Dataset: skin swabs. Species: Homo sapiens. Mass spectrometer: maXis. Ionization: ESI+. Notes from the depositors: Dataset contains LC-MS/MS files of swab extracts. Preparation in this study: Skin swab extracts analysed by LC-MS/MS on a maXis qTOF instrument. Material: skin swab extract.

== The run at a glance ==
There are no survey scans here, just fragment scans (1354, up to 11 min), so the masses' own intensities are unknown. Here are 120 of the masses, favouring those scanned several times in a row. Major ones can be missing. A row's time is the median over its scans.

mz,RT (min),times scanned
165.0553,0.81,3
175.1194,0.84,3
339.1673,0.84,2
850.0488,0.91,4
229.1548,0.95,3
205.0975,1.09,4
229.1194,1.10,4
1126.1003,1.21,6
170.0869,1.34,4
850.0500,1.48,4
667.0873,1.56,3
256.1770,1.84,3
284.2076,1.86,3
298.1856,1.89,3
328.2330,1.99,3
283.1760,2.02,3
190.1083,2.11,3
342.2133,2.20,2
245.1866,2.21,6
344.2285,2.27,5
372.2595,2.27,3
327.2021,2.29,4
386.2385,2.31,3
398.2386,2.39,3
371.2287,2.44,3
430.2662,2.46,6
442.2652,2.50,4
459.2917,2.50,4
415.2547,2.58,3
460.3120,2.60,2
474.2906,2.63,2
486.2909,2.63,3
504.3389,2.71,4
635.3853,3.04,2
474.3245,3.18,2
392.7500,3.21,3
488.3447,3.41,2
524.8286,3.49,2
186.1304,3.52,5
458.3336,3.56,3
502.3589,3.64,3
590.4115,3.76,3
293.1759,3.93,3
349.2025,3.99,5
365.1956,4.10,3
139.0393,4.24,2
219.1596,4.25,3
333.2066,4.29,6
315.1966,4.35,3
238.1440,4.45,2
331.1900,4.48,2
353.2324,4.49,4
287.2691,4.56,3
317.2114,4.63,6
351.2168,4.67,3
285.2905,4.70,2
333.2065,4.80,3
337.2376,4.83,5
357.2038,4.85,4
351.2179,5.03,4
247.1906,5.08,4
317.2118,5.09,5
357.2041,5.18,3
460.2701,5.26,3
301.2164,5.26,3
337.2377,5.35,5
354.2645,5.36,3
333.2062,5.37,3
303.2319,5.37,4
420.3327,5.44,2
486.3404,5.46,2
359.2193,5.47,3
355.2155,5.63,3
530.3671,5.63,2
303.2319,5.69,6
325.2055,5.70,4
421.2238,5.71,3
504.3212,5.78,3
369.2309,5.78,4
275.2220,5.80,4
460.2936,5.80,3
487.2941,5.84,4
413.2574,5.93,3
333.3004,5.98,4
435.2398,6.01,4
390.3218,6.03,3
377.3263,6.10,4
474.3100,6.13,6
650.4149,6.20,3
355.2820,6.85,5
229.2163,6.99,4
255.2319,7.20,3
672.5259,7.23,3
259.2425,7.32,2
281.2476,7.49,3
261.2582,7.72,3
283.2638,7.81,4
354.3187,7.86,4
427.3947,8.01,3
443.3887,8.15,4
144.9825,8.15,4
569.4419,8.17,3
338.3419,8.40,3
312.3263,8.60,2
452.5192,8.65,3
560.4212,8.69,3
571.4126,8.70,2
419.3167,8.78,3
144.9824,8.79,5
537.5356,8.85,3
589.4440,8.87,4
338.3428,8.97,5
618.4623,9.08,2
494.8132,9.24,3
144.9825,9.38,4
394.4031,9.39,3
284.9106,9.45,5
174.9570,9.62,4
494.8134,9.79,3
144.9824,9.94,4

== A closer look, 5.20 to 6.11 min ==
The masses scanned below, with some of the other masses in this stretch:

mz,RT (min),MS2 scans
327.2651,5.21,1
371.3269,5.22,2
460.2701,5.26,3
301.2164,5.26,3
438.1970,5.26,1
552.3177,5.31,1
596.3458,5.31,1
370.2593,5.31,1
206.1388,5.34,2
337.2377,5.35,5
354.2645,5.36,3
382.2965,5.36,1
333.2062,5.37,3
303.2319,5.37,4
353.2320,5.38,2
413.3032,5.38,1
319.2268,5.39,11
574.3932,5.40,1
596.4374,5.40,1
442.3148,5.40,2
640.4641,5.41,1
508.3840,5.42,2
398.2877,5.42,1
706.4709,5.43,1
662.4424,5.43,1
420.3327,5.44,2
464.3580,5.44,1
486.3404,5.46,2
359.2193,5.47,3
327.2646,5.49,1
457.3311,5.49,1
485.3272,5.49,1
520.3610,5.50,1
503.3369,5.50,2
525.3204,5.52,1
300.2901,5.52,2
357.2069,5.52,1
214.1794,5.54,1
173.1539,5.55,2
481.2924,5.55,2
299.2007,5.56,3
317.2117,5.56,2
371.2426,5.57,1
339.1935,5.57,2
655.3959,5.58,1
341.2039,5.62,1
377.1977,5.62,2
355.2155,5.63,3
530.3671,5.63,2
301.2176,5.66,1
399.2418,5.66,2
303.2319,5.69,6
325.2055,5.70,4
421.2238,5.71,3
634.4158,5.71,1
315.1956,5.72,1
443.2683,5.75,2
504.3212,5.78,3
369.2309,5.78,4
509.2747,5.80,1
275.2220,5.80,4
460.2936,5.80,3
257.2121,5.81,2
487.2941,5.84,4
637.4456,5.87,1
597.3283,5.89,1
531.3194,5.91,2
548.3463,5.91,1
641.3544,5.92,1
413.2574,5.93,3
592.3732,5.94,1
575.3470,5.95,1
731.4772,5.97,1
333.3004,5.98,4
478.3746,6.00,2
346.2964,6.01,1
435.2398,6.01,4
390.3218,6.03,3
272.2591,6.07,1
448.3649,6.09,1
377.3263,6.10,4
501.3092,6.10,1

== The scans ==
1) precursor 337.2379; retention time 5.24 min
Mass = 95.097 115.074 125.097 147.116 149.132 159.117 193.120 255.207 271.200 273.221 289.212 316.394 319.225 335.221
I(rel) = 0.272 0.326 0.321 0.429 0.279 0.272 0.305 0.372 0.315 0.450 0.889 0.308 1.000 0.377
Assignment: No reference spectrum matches. No formula scored well. Neutral losses: H2O to 319.225, CH2O2 + H2O to 273.221.

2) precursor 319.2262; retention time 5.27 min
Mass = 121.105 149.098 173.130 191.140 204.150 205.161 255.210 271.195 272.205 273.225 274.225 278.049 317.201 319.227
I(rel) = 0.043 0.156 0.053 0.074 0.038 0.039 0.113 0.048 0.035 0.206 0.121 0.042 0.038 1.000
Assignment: Ion formula probably C20H31O3+.

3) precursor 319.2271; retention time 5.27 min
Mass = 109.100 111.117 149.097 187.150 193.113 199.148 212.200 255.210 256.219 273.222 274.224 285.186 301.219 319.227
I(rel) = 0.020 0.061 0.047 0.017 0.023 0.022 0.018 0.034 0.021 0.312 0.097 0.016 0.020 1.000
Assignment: Likely formula C20H30O3 ([M+H]+, ion C20H31O3+). Estimated probability 0.81.
Ranked candidates for C20H30O3 [M+H]+: Isosteviol, CC12CCC3C(CCC4C(C)(C(=O)O)CCCC34C)(CC1=O)C2 (0.13) | CC1=CC23CCC4C(C)(C(=O)O)CCCC4(C)C2CC1C(O)C3 (0.03) | something else (0.84)
Assigned peaks: 319.227 C20H31O3+ (precursor) | 301.219 C20H29O2+ | 285.186 C19H25O2+ | 273.222 C19H29O+ | 255.210 C19H27+ | 199.148 C15H19+ | 149.097 C10H13O+ | 111.117 C8H15+ | 109.100 C8H13+

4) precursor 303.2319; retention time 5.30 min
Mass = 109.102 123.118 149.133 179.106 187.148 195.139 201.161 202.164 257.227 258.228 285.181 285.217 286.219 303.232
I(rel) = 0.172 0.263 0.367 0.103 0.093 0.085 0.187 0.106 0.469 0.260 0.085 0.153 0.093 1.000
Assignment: Ion formula C20H31O2+; adduct and structure open. Estimated probability 1.00.
Assigned peaks: 303.232 C20H31O2+ (precursor) | 257.227 C19H29+ | 195.139 C12H19O2+ | 187.148 C14H19+ | 179.106 C11H15O2+ | 149.133 C11H17+ | 123.118 C9H15+ | 109.102 C8H13+

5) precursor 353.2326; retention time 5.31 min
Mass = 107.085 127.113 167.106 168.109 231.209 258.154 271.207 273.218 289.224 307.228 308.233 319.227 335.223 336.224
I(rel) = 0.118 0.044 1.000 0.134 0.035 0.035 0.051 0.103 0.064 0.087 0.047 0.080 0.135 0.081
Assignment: Likely formula C20H32O5 ([M+H]+, ion C20H33O5+). Estimated probability 0.70.
Assigned peaks: 335.223 C20H31O4+ | 307.228 C19H31O3+ | 273.218 C19H29O+ | 271.207 C19H27O+ | 167.106 C10H15O2+ | 127.113 C8H15O+ | 107.085 C8H11+

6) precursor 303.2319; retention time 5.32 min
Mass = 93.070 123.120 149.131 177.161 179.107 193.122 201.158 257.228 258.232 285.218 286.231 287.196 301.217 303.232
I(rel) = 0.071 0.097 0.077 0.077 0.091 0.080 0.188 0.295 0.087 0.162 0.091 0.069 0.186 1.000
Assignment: Ion formula C20H31O2+; adduct and structure open.

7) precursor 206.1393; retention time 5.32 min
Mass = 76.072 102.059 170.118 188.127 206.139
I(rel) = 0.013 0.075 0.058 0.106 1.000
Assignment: Likely Dexpanthenol, CC(C)(CO)C(O)C(=O)NCCCO or a close isomer (C9H19NO4, [M+H]+). Estimated probability 0.75. Class: Fatty Acyls.
Ranked candidates for C9H19NO4 [M+H]+: Dexpanthenol, CC(C)(CO)C(O)C(=O)NCCCO (0.38) | CC(O)CNC(=O)C(O)C(C)(C)CO (in silico) (0.04) | something else (0.58)
Assigned peaks: 206.139 C9H20NO4+ (precursor) | 188.127 C9H18NO3+ | 170.118 C9H16NO2+

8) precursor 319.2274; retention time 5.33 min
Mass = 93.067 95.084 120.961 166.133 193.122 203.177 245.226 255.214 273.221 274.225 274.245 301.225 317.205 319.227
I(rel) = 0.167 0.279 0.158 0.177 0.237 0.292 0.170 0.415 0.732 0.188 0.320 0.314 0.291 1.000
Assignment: Likely formula C20H30O3 ([M+H]+, ion C20H31O3+).

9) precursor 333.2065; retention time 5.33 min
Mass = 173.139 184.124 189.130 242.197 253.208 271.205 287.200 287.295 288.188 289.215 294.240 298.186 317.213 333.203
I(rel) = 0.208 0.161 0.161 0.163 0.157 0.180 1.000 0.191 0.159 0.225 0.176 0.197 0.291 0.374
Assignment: Likely formula C20H28O4 ([M+H]+, ion C20H29O4+).

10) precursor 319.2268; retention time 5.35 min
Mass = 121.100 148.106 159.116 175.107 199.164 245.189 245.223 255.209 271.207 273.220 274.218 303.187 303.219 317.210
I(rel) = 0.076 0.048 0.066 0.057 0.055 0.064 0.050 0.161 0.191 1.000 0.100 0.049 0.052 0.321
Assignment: Ion formula C20H31O3+; adduct and structure open. Estimated probability 1.00.
Assigned peaks: 273.220 C19H29O+ | 271.207 C19H27O+ | 255.209 C19H27+ | 245.223 C18H29+ | 245.189 C17H25O+ | 159.116 C12H15+ | 121.100 C9H13+

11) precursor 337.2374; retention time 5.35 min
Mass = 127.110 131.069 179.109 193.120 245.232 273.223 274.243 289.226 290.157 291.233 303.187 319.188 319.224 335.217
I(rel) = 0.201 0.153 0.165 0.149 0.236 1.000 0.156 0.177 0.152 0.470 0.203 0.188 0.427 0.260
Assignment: Likely formula C20H32O4 ([M+H]+, ion C20H33O4+). Estimated probability 0.71.
Assigned peaks: 319.224 C20H31O3+ | 291.233 C19H31O2+ | 273.223 C19H29O+ | 193.120 C12H17O2+ | 131.069 C6H11O3+ | 127.110 C8H15O+

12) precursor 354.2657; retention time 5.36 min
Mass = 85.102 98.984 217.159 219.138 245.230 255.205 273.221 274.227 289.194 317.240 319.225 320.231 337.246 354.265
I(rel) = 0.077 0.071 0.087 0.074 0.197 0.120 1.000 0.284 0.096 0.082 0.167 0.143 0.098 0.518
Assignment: Comes out with scan 11, and the two masses fit one molecule, C20H32O4, as [M+H]+ there and [M+NH4]+ here. That would make the ion C20H36NO4+.
Assigned peaks: 354.265 C20H36NO4+ (precursor) | 319.225 C20H31O3+ | 273.221 C19H29O+ | 85.102 C6H13+

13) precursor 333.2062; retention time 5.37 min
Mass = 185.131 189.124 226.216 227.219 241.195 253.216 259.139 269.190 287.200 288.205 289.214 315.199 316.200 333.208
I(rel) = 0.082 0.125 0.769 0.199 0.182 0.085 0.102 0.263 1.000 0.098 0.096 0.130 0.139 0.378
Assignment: Likely formula C20H28O4 ([M+H]+, ion C20H29O4+). Estimated probability 0.82.
Assigned peaks: 333.208 C20H29O4+ (precursor) | 315.199 C20H27O3+ | 289.214 C19H29O2+ | 287.200 C19H27O2+ | 269.190 C19H25O+ | 241.195 C18H25+ | 185.131 C14H17+

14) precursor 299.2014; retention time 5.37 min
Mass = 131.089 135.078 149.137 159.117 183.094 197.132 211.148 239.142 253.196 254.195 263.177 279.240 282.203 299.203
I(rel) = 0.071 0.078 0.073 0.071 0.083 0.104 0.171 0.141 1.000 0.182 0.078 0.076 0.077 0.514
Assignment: Likely formula C20H26O2 ([M+H]+, ion C20H27O2+). Estimated probability 0.71.
Ranked candidates: CC(C)c1ccc2c(c1)C(O)CC1C(C)(C(=O)O)CCCC21C as [M+H-H2O]+ (0.14) | CC(C)c1ccc2c(c1)CC1OC(=O)C3(C)CCCC2(C)C13 as [M+H]+ (0.05) | something else (0.81)
Assigned peaks: 299.203 C20H27O2+ (precursor) | 263.177 C20H23+ | 253.196 C19H25+ | 239.142 C17H19O+ | 211.148 C16H19+ | 197.132 C15H17+ | 159.117 C12H15+

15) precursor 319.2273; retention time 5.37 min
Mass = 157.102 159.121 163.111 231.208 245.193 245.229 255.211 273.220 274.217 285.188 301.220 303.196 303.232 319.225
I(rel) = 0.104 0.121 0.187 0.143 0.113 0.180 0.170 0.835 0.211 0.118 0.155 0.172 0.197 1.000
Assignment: Ion formula C20H31O3+; adduct and structure open. Estimated probability 1.00.
Ranked candidates for C20H30O3 [M+H]+: Isosteviol, CC12CCC3C(CCC4C(C)(C(=O)O)CCCC34C)(CC1=O)C2 (0.24) | Steviol, C=C1CC23CCC4C(C)(C(=O)O)CCCC4(C)C2CCC1(O)C3 (0.04) | something else (0.72)
Assigned peaks: 319.225 C20H31O3+ (precursor) | 303.196 C19H27O3+ | 285.188 C19H25O2+ | 273.220 C19H29O+ | 255.211 C19H27+ | 231.208 C17H27+ | 163.111 C11H15O+ | 157.102 C12H13+

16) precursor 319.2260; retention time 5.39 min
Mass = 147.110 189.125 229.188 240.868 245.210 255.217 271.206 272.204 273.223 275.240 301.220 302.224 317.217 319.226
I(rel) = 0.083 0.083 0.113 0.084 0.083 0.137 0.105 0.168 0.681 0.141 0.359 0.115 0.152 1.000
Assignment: Ion formula C20H31O3+; adduct and structure open.

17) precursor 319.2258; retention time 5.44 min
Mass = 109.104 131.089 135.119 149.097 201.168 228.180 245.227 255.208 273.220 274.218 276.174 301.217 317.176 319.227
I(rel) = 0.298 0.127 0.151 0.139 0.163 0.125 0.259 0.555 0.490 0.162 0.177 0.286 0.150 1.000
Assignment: Ion formula C20H31O3+; adduct and structure open. Estimated probability 0.99.
Assigned peaks: 319.227 C20H31O3+ (precursor) | 301.217 C20H29O2+ | 273.220 C19H29O+ | 255.208 C19H27+ | 245.227 C18H29+ | 149.097 C10H13O+

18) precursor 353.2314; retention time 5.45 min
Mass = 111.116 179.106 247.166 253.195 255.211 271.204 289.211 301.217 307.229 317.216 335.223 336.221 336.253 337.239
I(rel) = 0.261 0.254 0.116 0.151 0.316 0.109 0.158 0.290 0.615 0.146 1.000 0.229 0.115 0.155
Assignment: Ion formula C20H33O5+; adduct and structure open. Estimated probability 0.98.
Assigned peaks: 335.223 C20H31O4+ | 307.229 C19H31O3+ | 271.204 C19H27O+ | 255.211 C19H27+ | 253.195 C19H25+ | 247.166 C16H23O2+ | 179.106 C11H15O2+ | 111.116 C8H15+

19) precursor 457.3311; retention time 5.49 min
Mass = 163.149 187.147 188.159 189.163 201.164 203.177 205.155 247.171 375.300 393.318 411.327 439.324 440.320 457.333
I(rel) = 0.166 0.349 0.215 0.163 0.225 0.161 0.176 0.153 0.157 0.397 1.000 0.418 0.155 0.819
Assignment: Ion formula C29H45O4+; adduct and structure open. Estimated probability 0.99.
Assigned peaks: 457.333 C29H45O4+ (precursor) | 439.324 C29H43O3+ | 411.327 C28H43O2+ | 393.318 C28H41O+ | 375.300 C28H39+ | 247.171 C16H23O2+ | 203.177 C15H23+ | 201.164 C15H21+ | 189.163 C14H21+ | 187.147 C14H19+ | 163.149 C12H19+

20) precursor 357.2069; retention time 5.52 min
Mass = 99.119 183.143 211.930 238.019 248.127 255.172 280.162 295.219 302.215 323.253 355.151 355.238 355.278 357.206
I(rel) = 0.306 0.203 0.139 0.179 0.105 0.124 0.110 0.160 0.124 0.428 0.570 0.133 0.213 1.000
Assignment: Ion formula probably C20H30NaO4+. This ion alone may not settle the call. Some main peaks are unassigned, so the spectrum may be mixed.

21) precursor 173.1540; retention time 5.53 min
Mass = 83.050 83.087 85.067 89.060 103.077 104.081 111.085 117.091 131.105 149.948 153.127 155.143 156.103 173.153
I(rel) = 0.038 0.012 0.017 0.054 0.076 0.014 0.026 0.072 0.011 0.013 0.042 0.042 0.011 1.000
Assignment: Likely formula C10H20O2 ([M+H]+, ion C10H21O2+). Estimated probability 0.96.
Ranked candidates for C10H20O2 [M+H]+: Capric acid, CCCCCCCCCC(=O)O (0.43) | Methyl nonanoate, CCCCCCCCC(=O)OC (0.24) | 2-methyl-3-(2-methylbutyl)-1,4-dioxane, CCC(C)CC1OCCOC1C (0.04) | something else (0.29)
Assigned peaks: 173.153 C10H21O2+ (precursor) | 155.143 C10H19O+ | 131.105 C7H15O2+ | 117.091 C6H13O2+ | 103.077 C5H11O2+ | 83.050 C5H7O+

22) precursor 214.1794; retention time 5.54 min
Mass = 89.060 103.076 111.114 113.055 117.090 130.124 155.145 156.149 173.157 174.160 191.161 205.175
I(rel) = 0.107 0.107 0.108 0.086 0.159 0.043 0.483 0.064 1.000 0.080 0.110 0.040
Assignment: Ion formula probably C12H24NO2+. This scan alone may not settle the call. Some main peaks are unassigned, so the spectrum may be mixed.

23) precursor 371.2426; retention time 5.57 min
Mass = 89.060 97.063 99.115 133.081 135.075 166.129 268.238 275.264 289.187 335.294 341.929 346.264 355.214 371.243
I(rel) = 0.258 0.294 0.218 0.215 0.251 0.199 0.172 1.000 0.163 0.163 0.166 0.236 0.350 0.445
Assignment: Ion formula probably C18H36NaO6+. This ion alone may not settle the call. Some main peaks are unassigned, so the spectrum may be mixed.

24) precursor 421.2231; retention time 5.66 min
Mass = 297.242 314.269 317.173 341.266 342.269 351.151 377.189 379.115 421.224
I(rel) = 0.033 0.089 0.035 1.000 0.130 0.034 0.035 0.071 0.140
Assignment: Likely formula C18H38O7S ([M+Na]+, ion C18H38NaO7S+). Estimated probability 0.93. Class: Organic sulfuric acids and derivatives.
Ranked candidates for C18H38O7S [M+Na]+: 2-[2-(2-dodecoxyethoxy)ethoxy]ethyl hydrogen sulfate, CCCCCCCCCCCCOCCOCCOCCOS(=O)(=O)O (0.46) | something else (0.54)
Assigned peaks: 421.224 C18H38NaO7S+ (precursor) | 341.266 C18H38NaO4+

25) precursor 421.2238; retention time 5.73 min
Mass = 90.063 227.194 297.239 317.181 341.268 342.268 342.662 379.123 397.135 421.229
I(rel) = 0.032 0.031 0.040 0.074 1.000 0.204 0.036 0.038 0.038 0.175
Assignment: Likely formula C18H38O7S ([M+Na]+, ion C18H38NaO7S+). Estimated probability 0.73.
Ranked candidates for C18H38O7S [M+Na]+: 2-[2-(2-dodecoxyethoxy)ethoxy]ethyl hydrogen sulfate, CCCCCCCCCCCCOCCOCCOCCOS(=O)(=O)O (0.52) | something else (0.48)
Assigned peaks: 341.268 C18H38NaO4+ | 317.181 C16H29O4S+ | 297.239 C16H34NaO3+

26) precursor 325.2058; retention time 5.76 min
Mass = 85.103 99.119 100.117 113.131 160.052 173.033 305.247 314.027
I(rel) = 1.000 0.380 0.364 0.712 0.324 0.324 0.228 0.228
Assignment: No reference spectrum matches. No formula scored well. By mass alone: 113.131 C8H17+, 85.103 C6H13+.

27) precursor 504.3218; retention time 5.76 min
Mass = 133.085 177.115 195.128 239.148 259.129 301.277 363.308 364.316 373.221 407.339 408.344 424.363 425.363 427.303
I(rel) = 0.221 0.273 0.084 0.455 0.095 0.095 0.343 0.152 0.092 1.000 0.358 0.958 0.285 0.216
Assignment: Ion formula probably C22H50NO9S+. Estimated probability 0.74.
Assigned peaks: 407.339 C22H47O6+ | 363.308 C20H43O5+ | 133.085 C6H13O3+

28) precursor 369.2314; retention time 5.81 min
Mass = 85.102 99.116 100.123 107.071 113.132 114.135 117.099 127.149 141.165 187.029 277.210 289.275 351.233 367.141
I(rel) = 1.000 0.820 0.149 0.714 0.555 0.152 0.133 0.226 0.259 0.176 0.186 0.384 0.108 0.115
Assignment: Likely formula C17H36O6S ([M+H]+, ion C17H37O6S+). Estimated probability 0.91. Class: Organic sulfuric acids and derivatives.
Ranked candidates for C17H36O6S [M+H]+: 2-(2-tridecoxyethoxy)ethyl hydrogen sulfate, CCCCCCCCCCCCCOCCOCCOS(=O)(=O)O (0.27) | 2-(2-tridecan-2-yloxyethoxy)ethyl hydrogen sulfate, CCCCCCCCCCCC(C)OCCOCCOS(=O)(=O)O (0.07) | something else (0.66)
Assigned peaks: 289.275 C17H37O3+ | 141.165 C10H21+ | 127.149 C9H19+ | 113.132 C8H17+ | 107.071 C4H11O3+ | 99.116 C7H15+ | 85.102 C6H13+

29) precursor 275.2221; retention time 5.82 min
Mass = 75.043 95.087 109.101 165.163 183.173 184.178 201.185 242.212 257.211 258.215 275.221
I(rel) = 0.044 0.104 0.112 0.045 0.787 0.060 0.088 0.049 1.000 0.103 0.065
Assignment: [M+H]+ of MG 12:0, C15H30O4. Estimated probability 0.92.
Assigned peaks: 275.221 C15H31O4+ (precursor) | 257.211 C15H29O3+ | 201.185 C12H25O2+ | 183.173 C12H23O+ | 165.163 C12H21+ | 109.101 C8H13+ | 95.087 C7H11+ | 75.043 C3H7O2+

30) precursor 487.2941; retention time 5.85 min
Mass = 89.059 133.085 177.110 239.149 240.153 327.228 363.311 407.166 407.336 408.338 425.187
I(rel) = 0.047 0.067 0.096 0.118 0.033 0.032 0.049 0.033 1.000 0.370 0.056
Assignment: Likely C12-alkyl-5-ethoxy-sulfate, CCCCCCCCCCCCOCCOCCOCCOCCOCCOS(=O)(=O)O or a close isomer (C22H46O9S, [M+H]+). Estimated probability 0.72. Class: Organic sulfuric acids and derivatives.
Assigned peaks: 407.336 C22H47O6+ | 363.311 C20H43O5+ | 239.149 C10H23O6+ | 177.110 C8H17O4+ | 133.085 C6H13O3+ | 89.059 C4H9O2+

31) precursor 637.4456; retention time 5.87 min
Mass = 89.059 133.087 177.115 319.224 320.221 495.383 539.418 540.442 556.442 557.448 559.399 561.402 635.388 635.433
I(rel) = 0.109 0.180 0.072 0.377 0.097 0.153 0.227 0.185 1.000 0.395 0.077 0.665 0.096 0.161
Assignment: Ion formula C40H61O6+; adduct and structure open. This scan alone may not settle the call. Some main peaks are unassigned, so the spectrum may be mixed.

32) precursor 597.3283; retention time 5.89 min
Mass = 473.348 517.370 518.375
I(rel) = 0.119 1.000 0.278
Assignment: Likely CCCCCCCCCCCCOCCOCCOCCOCCOCCOCCOCCOS(=O)(=O)O or a close isomer (C26H54O11S, [M+Na]+). Estimated probability 0.72. Class: Organic sulfuric acids and derivatives.
Assigned peaks: 517.370 C26H54NaO8+ | 473.348 C24H50NaO7+

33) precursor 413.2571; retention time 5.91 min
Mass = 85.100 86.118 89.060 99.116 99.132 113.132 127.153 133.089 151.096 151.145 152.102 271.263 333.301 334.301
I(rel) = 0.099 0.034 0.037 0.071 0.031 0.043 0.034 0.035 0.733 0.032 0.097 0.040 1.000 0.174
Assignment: [M+H]+ of C19H40O7S; a weak lead is 2-[2-(2-tridecoxyethoxy)ethoxy]ethyl hydrogen sulfate, CCCCCCCCCCCCCOCCOCCOCCOS(=O)(=O)O or something close to it. Estimated probability 0.58. Class: Organic sulfuric acids and derivatives.
Assigned peaks: 333.301 C19H41O4+ | 271.263 C17H35O2+ | 151.096 C6H15O4+ | 113.132 C8H17+ | 99.116 C7H15+ | 85.100 C6H13+

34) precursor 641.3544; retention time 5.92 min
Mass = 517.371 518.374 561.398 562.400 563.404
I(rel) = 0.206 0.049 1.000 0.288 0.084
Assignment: Likely formula C28H58O12S ([M+Na]+, ion C28H58NaO12S+). This ion alone may not settle the call. Estimated probability 0.78.
Assigned peaks: 561.398 C28H58NaO9+ | 517.371 C26H54NaO8+

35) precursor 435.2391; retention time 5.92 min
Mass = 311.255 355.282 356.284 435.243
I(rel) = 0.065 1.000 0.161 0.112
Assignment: Elutes with scan 33, and the two masses fit one molecule, C19H40O7S, as [M+H]+ there and [M+Na]+ here. That would make the ion C19H40NaO7S+.
Ranked candidates for C19H40O7S [M+Na]+: 2-[2-(2-tridecoxyethoxy)ethoxy]ethyl hydrogen sulfate, CCCCCCCCCCCCCOCCOCCOCCOS(=O)(=O)O (0.40) | something else (0.60)
Assigned peaks: 435.243 C19H40NaO7S+ (precursor) | 355.282 C19H40NaO4+ | 311.255 C17H36NaO3+

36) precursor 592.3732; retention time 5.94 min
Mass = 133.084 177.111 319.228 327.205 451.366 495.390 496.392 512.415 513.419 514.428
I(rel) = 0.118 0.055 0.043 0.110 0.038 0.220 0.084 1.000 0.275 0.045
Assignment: Elutes with scan 32, and the two masses fit one molecule, C26H54O11S, as [M+Na]+ there and [M+NH4]+ here. So this ion is probably C26H58NO11S+.

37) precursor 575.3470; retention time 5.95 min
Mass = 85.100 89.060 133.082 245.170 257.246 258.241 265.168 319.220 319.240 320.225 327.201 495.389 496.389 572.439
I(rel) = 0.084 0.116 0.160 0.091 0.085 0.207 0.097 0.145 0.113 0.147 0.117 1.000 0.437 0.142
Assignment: Elutes with scan 32, and together they fit one molecule, C26H54O11S, as [M+Na]+ there and [M+H]+ here. That would make the ion C26H55O11S+.

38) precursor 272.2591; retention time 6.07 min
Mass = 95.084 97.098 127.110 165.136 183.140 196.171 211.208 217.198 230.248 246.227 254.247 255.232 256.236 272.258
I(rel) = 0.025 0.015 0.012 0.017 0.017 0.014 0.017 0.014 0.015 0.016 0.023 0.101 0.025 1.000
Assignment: Likely formula C16H33NO2 ([M+H]+, ion C16H34NO2+). Estimated probability 0.98.
Ranked candidates for C16H33NO2 [M+H]+: Myristoyl Ethanolamide, CCCCCCCCCCCCCC(=O)NCCO (0.38) | something else (0.62)
Assigned peaks: 272.258 C16H34NO2+ (precursor) | 255.232 C16H31O2+ | 254.247 C16H32NO+ | 230.248 C14H32NO+ | 127.110 C8H15O+ | 95.084 C7H11+

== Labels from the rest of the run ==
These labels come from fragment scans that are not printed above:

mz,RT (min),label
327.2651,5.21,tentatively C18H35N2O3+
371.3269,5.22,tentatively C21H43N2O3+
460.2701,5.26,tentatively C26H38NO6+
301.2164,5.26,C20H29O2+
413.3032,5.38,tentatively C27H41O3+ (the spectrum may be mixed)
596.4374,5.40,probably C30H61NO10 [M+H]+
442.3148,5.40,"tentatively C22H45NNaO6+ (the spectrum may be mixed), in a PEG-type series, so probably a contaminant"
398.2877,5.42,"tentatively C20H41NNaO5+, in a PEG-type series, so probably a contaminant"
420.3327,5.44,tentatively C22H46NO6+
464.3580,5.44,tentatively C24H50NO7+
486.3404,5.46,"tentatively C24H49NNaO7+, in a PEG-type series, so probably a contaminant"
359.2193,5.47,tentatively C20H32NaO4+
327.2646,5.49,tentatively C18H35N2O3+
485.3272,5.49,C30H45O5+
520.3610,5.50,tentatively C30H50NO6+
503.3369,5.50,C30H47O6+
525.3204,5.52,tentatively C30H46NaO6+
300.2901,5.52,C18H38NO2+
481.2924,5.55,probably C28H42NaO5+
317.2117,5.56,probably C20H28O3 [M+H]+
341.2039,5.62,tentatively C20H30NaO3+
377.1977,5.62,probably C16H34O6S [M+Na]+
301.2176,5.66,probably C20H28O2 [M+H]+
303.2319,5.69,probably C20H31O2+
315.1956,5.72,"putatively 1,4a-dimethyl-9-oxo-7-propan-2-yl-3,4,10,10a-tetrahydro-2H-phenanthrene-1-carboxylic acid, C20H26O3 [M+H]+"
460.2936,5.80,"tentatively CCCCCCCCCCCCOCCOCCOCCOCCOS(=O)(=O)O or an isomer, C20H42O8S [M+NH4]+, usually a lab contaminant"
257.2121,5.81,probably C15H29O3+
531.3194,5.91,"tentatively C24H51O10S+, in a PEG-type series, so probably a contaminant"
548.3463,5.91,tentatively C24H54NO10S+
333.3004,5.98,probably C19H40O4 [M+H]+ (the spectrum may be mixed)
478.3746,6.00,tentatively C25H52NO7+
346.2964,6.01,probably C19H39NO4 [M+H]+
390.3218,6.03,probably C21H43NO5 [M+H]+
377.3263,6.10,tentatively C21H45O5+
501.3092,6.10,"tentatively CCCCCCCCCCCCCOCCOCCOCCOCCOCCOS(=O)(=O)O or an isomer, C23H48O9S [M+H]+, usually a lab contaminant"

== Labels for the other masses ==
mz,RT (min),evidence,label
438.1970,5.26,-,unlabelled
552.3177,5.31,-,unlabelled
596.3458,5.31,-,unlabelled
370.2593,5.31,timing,probably [M+NH4]+ of the molecule that gives 353.2320 (C20H32O5)
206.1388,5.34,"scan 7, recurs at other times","likely Dexpanthenol or an isomer, C9H19NO4 [M+H]+ (perhaps background, or a peak's tail)"
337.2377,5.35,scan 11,probably C20H32O4 [M+H]+
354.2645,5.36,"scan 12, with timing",probably [M+NH4]+ of the molecule that gives 337.2377 (C20H32O4)
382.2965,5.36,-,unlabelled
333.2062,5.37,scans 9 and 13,probably C20H28O4 [M+H]+
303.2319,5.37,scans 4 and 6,C20H31O2+
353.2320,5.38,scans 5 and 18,probably C20H32O5 [M+H]+
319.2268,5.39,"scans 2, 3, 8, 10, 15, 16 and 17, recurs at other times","probably C20H30O3 [M+H]+ (perhaps background, or a peak's tail)"
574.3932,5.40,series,"probably a PEG-type polymer or detergent, one of a series 44.026 Da apart in neutral mass"
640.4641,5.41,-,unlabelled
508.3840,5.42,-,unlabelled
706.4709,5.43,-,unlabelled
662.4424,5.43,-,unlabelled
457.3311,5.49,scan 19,C29H45O4+
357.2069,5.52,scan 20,tentatively C20H30NaO4+ (the spectrum may be mixed)
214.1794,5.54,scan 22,tentatively C12H24NO2+ (the spectrum may be mixed)
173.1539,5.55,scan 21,probably C10H20O2 [M+H]+
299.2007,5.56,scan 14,probably C20H26O2 [M+H]+
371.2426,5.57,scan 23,tentatively C18H36NaO6+ (the spectrum may be mixed)
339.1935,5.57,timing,probably [M+Na]+ of the molecule that gives 317.2117 (C20H28O3)
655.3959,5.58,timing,probably [2M+Na]+ of the molecule that gives 317.2117 (C20H28O3)
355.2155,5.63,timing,probably [M+H]+ of the molecule that gives 377.1977 (C16H34O6S)
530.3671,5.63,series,"probably a PEG-type polymer or detergent, one of a series 44.026 Da apart in neutral mass"
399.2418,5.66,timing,probably [M+H]+ of the molecule that gives 421.2238 (C18H38O7S)
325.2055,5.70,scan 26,unlabelled
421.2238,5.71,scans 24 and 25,probably C18H38O7S [M+Na]+
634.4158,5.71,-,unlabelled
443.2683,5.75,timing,"probably [M+H]+ of the molecule that gives 460.2936 (tentatively CCCCCCCCCCCCOCCOCCOCCOCCOS(=O)(=O)O or an isomer), usually a lab contaminant"
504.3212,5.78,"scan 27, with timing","probably [M+NH4]+ of the molecule that gives 487.2941 (likely C12-alkyl-5-ethoxy-sulfate or an isomer), usually a lab contaminant"
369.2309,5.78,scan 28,probably C17H36O6S [M+H]+
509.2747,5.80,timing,"probably [M+Na]+ of the molecule that gives 487.2941 (likely C12-alkyl-5-ethoxy-sulfate or an isomer), usually a lab contaminant"
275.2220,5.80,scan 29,"MG 12:0, C15H30O4 [M+H]+"
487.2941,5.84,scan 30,"likely C12-alkyl-5-ethoxy-sulfate or an isomer, C22H46O9S [M+H]+, usually a lab contaminant"
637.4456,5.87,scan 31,probably C40H61O6+ (the spectrum may be mixed)
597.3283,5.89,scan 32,"likely CCCCCCCCCCCCOCCOCCOCCOCCOCCOCCOCCOS(=O)(=O)O or an isomer, C26H54O11S [M+Na]+, usually a lab contaminant"
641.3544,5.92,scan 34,probably C28H58O12S [M+Na]+
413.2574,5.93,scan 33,"tentatively 2-[2-(2-tridecoxyethoxy)ethoxy]ethyl hydrogen sulfate or an isomer, C19H40O7S [M+H]+, usually a lab contaminant"
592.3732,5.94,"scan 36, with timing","probably [M+NH4]+ of the molecule that gives 597.3283 (likely CCCCCCCCCCCCOCCOCCOCCOCCOCCOCCOCCOS(=O)(=O)O or an isomer), usually a lab contaminant"
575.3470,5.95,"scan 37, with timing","probably [M+H]+ of the molecule that gives 597.3283 (likely CCCCCCCCCCCCOCCOCCOCCOCCOCCOCCOCCOS(=O)(=O)O or an isomer), usually a lab contaminant"
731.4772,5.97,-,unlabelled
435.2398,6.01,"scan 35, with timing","probably [M+Na]+ of the molecule that gives 413.2574 (C19H40O7S), usually a lab contaminant"
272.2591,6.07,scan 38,probably C16H33NO2 [M+H]+
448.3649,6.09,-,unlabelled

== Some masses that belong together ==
- At 5.35 min, 2 masses probably come from one molecule, C20H32O4: 337.2377 [M+H]+ and 354.2645 [M+NH4]+.
- At 5.38 min, 2 masses probably come from one molecule, C20H32O5: 353.2320 [M+H]+ and 370.2593 [M+NH4]+.
- At 5.56 min, 3 masses probably come from one molecule, C20H28O3: 317.2117 [M+H]+, 339.1935 [M+Na]+ and 655.3959 [2M+Na]+.
- At 5.62 min, 2 masses probably come from one molecule, C16H34O6S: 377.1977 [M+Na]+ and 355.2155 [M+H]+.
- At 5.71 min, 2 masses probably come from one molecule, C18H38O7S: 421.2238 [M+Na]+ and 399.2418 [M+H]+.
- At 5.80 min, 2 masses probably come from one molecule, tentatively CCCCCCCCCCCCOCCOCCOCCOCCOS(=O)(=O)O or an isomer (C20H42O8S), usually a lab contaminant: 460.2936 [M+NH4]+ and 443.2683 [M+H]+.
- At 5.84 min, 3 masses probably come from one molecule, likely C12-alkyl-5-ethoxy-sulfate or an isomer (C22H46O9S), usually a lab contaminant: 487.2941 [M+H]+, 509.2747 [M+Na]+ and 504.3212 [M+NH4]+.
- At 5.89 min, 3 masses probably come from one molecule, likely CCCCCCCCCCCCOCCOCCOCCOCCOCCOCCOCCOS(=O)(=O)O or an isomer (C26H54O11S), usually a lab contaminant: 597.3283 [M+Na]+, 575.3470 [M+H]+ and 592.3732 [M+NH4]+.
- At 5.93 min, 2 masses probably come from one molecule, tentatively 2-[2-(2-tridecoxyethoxy)ethoxy]ethyl hydrogen sulfate or an isomer (C19H40O7S), usually a lab contaminant: 413.2574 [M+H]+ and 435.2398 [M+Na]+.